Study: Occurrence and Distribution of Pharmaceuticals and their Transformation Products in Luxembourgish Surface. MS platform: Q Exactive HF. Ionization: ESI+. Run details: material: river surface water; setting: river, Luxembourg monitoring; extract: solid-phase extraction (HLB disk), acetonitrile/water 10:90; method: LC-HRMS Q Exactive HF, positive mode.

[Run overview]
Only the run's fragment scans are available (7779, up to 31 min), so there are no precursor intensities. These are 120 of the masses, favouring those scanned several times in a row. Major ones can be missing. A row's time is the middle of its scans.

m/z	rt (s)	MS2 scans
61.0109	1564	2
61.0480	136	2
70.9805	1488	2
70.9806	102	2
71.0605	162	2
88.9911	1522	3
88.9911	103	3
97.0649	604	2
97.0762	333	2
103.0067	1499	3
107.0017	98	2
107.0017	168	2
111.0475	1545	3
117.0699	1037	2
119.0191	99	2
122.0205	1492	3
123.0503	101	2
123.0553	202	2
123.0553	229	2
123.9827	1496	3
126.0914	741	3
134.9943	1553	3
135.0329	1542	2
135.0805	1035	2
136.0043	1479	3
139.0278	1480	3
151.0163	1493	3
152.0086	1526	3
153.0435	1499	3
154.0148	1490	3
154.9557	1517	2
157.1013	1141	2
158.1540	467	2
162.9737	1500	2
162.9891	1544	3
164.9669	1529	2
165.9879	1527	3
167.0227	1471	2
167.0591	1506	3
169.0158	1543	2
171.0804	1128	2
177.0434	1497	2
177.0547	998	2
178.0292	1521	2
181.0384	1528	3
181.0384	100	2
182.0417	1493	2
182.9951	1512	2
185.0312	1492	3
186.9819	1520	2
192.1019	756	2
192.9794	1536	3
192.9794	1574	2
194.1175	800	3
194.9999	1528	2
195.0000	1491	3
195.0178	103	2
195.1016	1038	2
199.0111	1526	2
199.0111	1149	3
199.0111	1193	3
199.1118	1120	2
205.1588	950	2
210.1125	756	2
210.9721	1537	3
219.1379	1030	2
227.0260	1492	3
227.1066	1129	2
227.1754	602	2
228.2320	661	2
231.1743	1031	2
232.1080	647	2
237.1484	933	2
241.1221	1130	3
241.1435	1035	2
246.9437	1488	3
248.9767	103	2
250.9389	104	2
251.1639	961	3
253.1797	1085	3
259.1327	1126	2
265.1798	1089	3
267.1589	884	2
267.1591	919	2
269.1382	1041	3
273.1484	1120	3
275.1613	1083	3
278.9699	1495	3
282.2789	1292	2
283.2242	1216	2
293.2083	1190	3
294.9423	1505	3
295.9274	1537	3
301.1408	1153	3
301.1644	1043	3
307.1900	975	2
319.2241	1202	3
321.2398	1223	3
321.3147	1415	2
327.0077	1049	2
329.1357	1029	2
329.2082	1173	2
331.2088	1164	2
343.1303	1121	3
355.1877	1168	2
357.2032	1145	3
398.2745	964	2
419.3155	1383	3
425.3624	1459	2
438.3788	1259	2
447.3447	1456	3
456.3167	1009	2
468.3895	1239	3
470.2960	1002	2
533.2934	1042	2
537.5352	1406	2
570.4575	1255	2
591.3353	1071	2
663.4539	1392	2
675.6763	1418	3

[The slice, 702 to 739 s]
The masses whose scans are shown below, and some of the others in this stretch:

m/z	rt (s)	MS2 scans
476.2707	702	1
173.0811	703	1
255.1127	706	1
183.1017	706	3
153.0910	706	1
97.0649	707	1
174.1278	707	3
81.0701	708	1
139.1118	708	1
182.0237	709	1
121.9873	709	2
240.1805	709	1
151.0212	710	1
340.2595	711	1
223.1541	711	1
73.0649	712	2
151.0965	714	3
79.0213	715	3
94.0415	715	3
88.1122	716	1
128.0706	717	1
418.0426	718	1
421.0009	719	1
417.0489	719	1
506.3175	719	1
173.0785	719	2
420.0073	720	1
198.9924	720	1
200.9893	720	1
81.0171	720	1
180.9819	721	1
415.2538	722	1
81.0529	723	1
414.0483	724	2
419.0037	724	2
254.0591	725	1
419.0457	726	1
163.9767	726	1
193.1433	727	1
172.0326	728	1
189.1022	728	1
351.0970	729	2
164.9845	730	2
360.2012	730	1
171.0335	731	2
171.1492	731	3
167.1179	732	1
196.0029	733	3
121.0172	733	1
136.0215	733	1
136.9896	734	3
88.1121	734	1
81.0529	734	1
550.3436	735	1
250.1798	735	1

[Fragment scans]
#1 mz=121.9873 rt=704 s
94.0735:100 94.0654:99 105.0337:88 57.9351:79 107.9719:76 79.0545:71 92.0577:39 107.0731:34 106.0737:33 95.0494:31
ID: Formula: undetermined. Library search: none.

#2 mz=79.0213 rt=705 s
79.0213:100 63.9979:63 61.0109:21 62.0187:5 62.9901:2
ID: C2H6OS, seen as [M+H]+; assigned to Dimethyl sulfoxide, C[S+](C)[O-].
Possible structures for C2H6OS [M+H]+ (probability): 0.90 Dimethyl sulfoxide, C[S+](C)[O-]; 0.10 not listed
Peaks: 79.0213 = precursor; 61.0109 = C2H5S+

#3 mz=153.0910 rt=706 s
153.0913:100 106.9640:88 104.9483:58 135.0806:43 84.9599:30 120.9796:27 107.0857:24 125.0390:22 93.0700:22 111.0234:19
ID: Composition C9H13O2+; not identified further.

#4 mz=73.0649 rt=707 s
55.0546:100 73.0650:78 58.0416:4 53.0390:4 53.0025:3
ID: C4H9O+; most likely C4H8O as [M+H]+. No structure assigned. Class: Organooxygen compounds.
Possible structures for C4H8O [M+H]+ (probability): 0.47 Butanone, CCC(C)=O; 0.11 2-methylpropanal, CC(C)C=O; 0.42 not listed
Peaks: 73.0650 = precursor; 55.0546 = C4H7+

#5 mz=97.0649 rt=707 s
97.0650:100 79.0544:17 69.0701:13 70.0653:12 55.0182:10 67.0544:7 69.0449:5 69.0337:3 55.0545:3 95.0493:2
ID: Losses from the precursor: H2O to 79.0544, CO to 69.0701, CH2O to 67.0544, C3H6 to 55.0182. Fragments with one fitting formula: 95.0493 C6H7O+, 79.0544 C6H7+, 69.0701 C5H9+, 69.0449 C3H5N2+, 69.0337 C4H5O+, 67.0544 C5H7+, 55.0545 C4H7+, 55.0182 C3H3O+. Formula: undetermined. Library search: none.

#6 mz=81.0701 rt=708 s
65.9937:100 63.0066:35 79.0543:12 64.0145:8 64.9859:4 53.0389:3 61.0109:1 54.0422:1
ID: Composition C6H9+; not identified further. Possibly formed in the source.

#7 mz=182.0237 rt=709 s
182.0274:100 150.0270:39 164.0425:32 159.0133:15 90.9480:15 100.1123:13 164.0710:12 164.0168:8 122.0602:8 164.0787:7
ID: Reads as iron adduct ion (FeC4H14O4+). This scan alone may not settle the call.

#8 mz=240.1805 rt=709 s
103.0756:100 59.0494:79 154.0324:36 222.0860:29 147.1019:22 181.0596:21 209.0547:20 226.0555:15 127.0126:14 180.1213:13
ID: [M+NH4]+ of C10H22O5; best candidate, uncertain: Tetraglyme, COCCOCCOCCOCCOC. This scan alone may not settle the call.
Possible structures for C10H22O5 [M+NH4]+ (probability): 0.54 Tetraglyme, COCCOCCOCCOCCOC; 0.46 not listed
Peaks: 147.1019 = C7H15O3+; 103.0756 = C5H11O2+; 59.0494 = C3H7O+

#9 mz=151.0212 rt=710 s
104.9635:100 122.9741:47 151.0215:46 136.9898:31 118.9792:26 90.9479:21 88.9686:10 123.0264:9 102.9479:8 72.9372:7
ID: Tentative composition C8H7OS+. Possibly formed in the source. Some main peaks are unassigned, so the spectrum may be mixed.

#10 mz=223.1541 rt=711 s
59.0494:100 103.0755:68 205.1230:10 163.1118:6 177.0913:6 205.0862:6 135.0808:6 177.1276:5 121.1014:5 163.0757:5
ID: Elutes with scan 8, and together they fit one molecule, C10H22O5, as [M+NH4]+ there and [M+H]+ here. [M+H]+ of C10H22O5; best candidate, uncertain: Tetraglyme, COCCOCCOCCOCCOC. Class: Organooxygen compounds.
Possible structures for C10H22O5 [M+H]+ (probability): 0.63 Tetraglyme, COCCOCCOCCOCCOC; 0.37 not listed
Peaks: 135.0808 = C9H11O+; 121.1014 = C9H13+; 103.0755 = C5H11O2+; 59.0494 = C3H7O+

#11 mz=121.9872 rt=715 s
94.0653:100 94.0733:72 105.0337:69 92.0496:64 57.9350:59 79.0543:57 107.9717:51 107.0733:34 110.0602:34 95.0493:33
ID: Formula: undetermined. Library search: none.

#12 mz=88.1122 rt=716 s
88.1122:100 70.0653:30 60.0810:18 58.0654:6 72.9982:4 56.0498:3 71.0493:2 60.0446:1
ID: C5H14N+; most likely C5H13N as [M+H]+. No structure assigned.

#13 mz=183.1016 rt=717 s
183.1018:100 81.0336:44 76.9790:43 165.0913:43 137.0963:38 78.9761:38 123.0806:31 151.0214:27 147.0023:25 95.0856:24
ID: C10H15O3+; most likely C10H14O3 as [M+H]+. No structure assigned.
Peaks: 183.1018 = precursor; 165.0913 = C10H13O2+; 137.0963 = C9H13O+; 123.0806 = C8H11O+; 95.0856 = C7H11+; 81.0336 = C5H5O+

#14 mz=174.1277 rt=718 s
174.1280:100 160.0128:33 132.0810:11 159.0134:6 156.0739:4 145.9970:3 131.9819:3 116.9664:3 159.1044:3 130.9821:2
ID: Tentative composition C12H16N+. The call may need more than this one scan.

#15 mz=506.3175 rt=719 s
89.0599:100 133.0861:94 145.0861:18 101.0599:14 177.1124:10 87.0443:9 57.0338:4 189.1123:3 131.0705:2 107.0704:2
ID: C21H48NO12+; most likely C21H44O12 as [M+NH4]+. No structure assigned.
Possible structures for C21H44O12 [M+NH4]+ (probability): 0.06 OCCOCCOCCOCCOCCOCC(O)COCCOCCOCCOCCO (in silico); 0.06 OCCOCCOCCOCCOCCOCCOCC(O)COCCOCCOCCO (in silico); 0.88 not listed
Peaks: 177.1124 = C8H17O4+; 145.0861 = C7H13O3+; 133.0861 = C6H13O3+; 101.0599 = C5H9O2+; 89.0599 = C4H9O2+; 87.0443 = C4H7O2+

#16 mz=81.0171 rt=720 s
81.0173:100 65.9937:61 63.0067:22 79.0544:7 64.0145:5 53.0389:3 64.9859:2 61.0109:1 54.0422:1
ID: Losses from the precursor: H2O to 63.0067. Formula: undetermined. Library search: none.

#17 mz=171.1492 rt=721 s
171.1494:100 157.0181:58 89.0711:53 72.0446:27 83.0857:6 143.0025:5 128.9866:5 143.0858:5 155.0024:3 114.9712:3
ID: Tentative composition C9H19N2O+.
Peaks: 171.1494 = precursor; 89.0711 = C3H9N2O+; 83.0857 = C6H11+; 72.0446 = C3H6NO+

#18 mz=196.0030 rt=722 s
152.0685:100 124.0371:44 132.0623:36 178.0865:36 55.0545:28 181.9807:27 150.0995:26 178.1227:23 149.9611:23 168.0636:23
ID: Reads as iron adduct ion (FeC4H12O5+). This scan alone may not settle the call.

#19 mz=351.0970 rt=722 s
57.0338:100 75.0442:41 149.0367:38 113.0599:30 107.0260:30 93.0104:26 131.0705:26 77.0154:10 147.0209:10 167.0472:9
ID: Fragments with one fitting formula: 131.0705 C6H11O3+, 113.0599 C6H9O2+, 75.0442 C3H7O2+, 57.0338 C3H5O+. Formula: undetermined. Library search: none.

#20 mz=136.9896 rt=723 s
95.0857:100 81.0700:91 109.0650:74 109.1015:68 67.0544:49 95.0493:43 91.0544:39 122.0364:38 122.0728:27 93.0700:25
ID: Reads as iron adduct ion (FeC2H9O3+). This scan alone may not settle the call.

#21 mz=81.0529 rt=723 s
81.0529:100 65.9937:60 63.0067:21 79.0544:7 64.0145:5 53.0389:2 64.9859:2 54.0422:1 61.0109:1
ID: Tentative composition C5H6N+. The selected precursor is its M+1 isotope peak.

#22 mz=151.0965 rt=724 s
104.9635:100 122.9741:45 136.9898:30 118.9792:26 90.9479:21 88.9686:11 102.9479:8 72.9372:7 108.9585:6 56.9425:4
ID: C6H15O4+; most likely C6H14O4 as [M+H]+. No structure assigned. Some main peaks are unassigned, so the spectrum may be mixed.

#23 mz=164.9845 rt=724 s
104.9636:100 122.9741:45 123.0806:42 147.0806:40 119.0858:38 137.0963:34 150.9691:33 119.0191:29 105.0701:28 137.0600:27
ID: Reads as iron adduct ion (FeC3H9O4+). This scan alone may not settle the call.

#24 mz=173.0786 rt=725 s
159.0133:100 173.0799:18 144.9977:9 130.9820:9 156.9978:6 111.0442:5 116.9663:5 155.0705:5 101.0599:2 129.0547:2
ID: Tentative composition C6H14NaO4+. This ion alone may not settle the call. Some main peaks are unassigned, so the spectrum may be mixed.

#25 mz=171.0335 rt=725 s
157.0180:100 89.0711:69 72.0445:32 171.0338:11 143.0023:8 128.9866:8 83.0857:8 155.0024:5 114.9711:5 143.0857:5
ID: Reads as calcium adduct ion (CaC7H10NNa+).

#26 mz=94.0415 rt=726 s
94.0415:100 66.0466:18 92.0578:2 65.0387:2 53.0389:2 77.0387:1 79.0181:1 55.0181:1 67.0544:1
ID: Losses from the precursor: CO to 66.0466. Fragments with one fitting formula: 65.0387 C5H5+, 53.0389 C4H5+. Formula: undetermined. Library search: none.

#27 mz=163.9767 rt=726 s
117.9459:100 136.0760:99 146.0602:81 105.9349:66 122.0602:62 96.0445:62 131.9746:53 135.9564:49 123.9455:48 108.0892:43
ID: Reads as iron adduct ion (FeC3H8O4+).

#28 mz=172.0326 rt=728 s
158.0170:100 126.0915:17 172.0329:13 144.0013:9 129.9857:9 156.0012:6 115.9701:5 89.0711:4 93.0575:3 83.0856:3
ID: Reads as metal adduct ion.

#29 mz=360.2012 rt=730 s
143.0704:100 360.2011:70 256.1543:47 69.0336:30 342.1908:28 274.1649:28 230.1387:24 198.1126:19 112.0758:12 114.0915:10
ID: C17H30NO7+; most likely C17H29NO7 as [M+H]+. No structure assigned.
Possible structures for C17H29NO7 [M+H]+ (probability): 0.14 C=C(C)C(=O)OCC(O)CN(CC(C)O)CC(O)COC(=O)C(=C)C (in silico); 0.86 not listed
Peaks: 360.2011 = precursor; 342.1908 = C17H28NO6+; 274.1649 = C13H24NO5+; 256.1543 = C13H22NO4+; 230.1387 = C11H20NO4+; 198.1126 = C10H16NO3+; 143.0704 = C7H11O3+; 114.0915 = C6H12NO+; 112.0758 = C6H10NO+; 69.0336 = C4H5O+

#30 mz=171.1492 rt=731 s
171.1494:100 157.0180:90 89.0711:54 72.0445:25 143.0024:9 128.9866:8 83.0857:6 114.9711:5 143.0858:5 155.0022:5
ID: Tentative composition C9H19N2O+.

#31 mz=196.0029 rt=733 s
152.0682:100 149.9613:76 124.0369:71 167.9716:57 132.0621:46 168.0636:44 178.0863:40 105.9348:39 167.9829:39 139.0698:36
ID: Reads as iron adduct ion (FeC4H12O5+). This scan alone may not settle the call.

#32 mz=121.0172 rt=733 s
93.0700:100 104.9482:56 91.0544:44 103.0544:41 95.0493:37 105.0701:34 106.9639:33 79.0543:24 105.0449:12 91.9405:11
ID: Formula: undetermined. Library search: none.

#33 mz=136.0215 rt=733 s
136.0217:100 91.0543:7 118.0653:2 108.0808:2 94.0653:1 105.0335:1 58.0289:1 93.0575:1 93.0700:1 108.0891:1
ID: Tentative composition C7H6NS+.

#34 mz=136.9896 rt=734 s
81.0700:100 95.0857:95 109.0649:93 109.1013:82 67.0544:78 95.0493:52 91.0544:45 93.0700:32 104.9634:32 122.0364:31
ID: Reads as iron adduct ion (FeC2H9O3+). This scan alone may not settle the call.

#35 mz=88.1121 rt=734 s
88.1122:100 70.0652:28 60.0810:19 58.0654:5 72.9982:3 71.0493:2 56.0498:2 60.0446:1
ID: C5H14N+; most likely C5H13N as [M+H]+. No structure assigned.

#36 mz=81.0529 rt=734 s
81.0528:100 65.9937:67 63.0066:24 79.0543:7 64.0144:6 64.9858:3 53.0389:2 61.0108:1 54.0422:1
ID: Tentative composition C5H6N+. The selected precursor is its M+1 isotope peak.

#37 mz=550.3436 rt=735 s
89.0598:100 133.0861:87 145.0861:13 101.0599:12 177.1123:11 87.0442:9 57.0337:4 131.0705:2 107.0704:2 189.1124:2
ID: [M+NH4]+ of C23H48O13; a weak lead is OCCOCCOCCOCC(COCCOCCO)(COCCOCCO)COCCOCCO or something close to it.
Peaks: 177.1123 = C8H17O4+; 145.0861 = C7H13O3+; 133.0861 = C6H13O3+; 101.0599 = C5H9O2+; 89.0598 = C4H9O2+; 87.0442 = C4H7O2+

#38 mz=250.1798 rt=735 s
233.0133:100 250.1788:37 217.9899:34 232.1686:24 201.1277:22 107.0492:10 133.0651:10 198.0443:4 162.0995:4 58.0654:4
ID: Composition C15H24NO2+; not identified further.

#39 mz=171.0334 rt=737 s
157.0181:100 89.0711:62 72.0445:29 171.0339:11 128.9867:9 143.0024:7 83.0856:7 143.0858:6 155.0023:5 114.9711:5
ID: Reads as calcium adduct ion (CaC7H10NNa+).

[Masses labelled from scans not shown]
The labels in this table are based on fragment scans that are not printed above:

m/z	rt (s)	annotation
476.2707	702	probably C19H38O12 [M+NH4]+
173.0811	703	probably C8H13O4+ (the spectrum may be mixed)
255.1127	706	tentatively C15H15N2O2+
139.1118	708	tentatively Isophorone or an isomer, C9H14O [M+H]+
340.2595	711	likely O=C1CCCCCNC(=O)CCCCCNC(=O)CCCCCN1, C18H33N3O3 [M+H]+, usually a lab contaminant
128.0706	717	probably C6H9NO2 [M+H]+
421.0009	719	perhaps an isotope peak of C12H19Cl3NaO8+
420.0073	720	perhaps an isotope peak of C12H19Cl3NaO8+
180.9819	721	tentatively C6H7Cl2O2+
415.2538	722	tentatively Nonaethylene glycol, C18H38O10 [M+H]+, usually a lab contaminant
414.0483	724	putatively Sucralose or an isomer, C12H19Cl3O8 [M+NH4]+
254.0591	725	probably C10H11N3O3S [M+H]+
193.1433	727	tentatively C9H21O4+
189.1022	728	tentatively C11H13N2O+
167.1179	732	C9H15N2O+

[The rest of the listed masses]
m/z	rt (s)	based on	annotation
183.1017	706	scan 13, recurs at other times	probably C10H14O3 [M+H]+ (perhaps background, or a peak's tail)
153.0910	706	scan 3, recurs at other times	probably C9H13O2+ (perhaps background, or a peak's tail)
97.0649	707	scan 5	unlabelled
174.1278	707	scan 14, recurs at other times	tentatively C12H16N+ (perhaps background, or a peak's tail)
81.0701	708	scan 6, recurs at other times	probably C6H9+ (perhaps background, or a peak's tail)
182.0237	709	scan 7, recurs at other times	probably an iron adduct ion (perhaps background, or a peak's tail)
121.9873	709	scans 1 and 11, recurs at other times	unlabelled (perhaps background, or a peak's tail)
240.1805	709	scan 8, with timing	probably [M+NH4]+ of the molecule that gives 223.1541 (tentatively Tetraglyme), usually a lab contaminant
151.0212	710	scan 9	tentatively C8H7OS+ (the spectrum may be mixed)
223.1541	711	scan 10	tentatively Tetraglyme, C10H22O5 [M+H]+, usually a lab contaminant
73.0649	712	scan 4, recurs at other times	probably C4H8O [M+H]+ (perhaps background, or a peak's tail)
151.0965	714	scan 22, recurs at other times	probably C6H14O4 [M+H]+ (the spectrum may be mixed) (perhaps background, or a peak's tail)
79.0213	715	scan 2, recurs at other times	Dimethyl sulfoxide, C2H6OS [M+H]+, usually a lab contaminant (perhaps background, or a peak's tail)
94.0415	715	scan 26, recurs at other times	unlabelled (perhaps background, or a peak's tail)
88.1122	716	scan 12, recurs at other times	probably C5H13N [M+H]+ (perhaps background, or a peak's tail)
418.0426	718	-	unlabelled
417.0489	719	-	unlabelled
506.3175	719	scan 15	probably C21H44O12 [M+NH4]+, in a PEG-type series, so probably a contaminant
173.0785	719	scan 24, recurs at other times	tentatively C6H14NaO4+ (the spectrum may be mixed) (perhaps background, or a peak's tail)
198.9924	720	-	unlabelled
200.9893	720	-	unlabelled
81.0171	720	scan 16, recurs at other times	unlabelled (perhaps background, or a peak's tail)
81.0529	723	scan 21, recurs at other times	perhaps an isotope peak of C5H6N+ (perhaps background, or a peak's tail)
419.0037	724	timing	probably [M+Na]+ of the molecule that gives 414.0483 (putatively Sucralose or an isomer)
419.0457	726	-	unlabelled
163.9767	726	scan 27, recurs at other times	probably an iron adduct ion (perhaps background, or a peak's tail)
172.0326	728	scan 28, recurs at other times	probably a metal adduct ion (perhaps background, or a peak's tail)
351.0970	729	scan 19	unlabelled
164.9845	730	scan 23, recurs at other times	probably an iron adduct ion (perhaps background, or a peak's tail)
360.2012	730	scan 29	probably C17H29NO7 [M+H]+
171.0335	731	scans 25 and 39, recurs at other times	probably a calcium adduct ion (perhaps background, or a peak's tail)
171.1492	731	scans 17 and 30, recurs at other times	tentatively C9H19N2O+ (perhaps background, or a peak's tail)
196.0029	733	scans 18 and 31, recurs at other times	probably an iron adduct ion (perhaps background, or a peak's tail)
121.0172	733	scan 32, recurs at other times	unlabelled (perhaps background, or a peak's tail)
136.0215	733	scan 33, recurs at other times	tentatively C7H6NS+ (perhaps background, or a peak's tail)
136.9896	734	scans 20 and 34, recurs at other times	probably an iron adduct ion (perhaps background, or a peak's tail)
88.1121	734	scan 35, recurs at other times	probably C5H13N [M+H]+ (perhaps background, or a peak's tail)
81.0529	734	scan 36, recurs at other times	perhaps an isotope peak of C5H6N+ (perhaps background, or a peak's tail)
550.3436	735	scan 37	tentatively OCCOCCOCCOCC(COCCOCCO)(COCCOCCO)COCCOCCO or an isomer, C23H48O13 [M+NH4]+, usually a lab contaminant
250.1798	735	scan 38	probably C15H24NO2+

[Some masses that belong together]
- At 711 s, 2 masses probably come from one molecule, tentatively Tetraglyme (C10H22O5), usually a lab contaminant: 223.1541 [M+H]+ and 240.1805 [M+NH4]+.
- At 724 s, 2 masses probably come from one molecule, putatively Sucralose or an isomer (C12H19Cl3O8): 414.0483 [M+NH4]+ and 419.0037 [M+Na]+.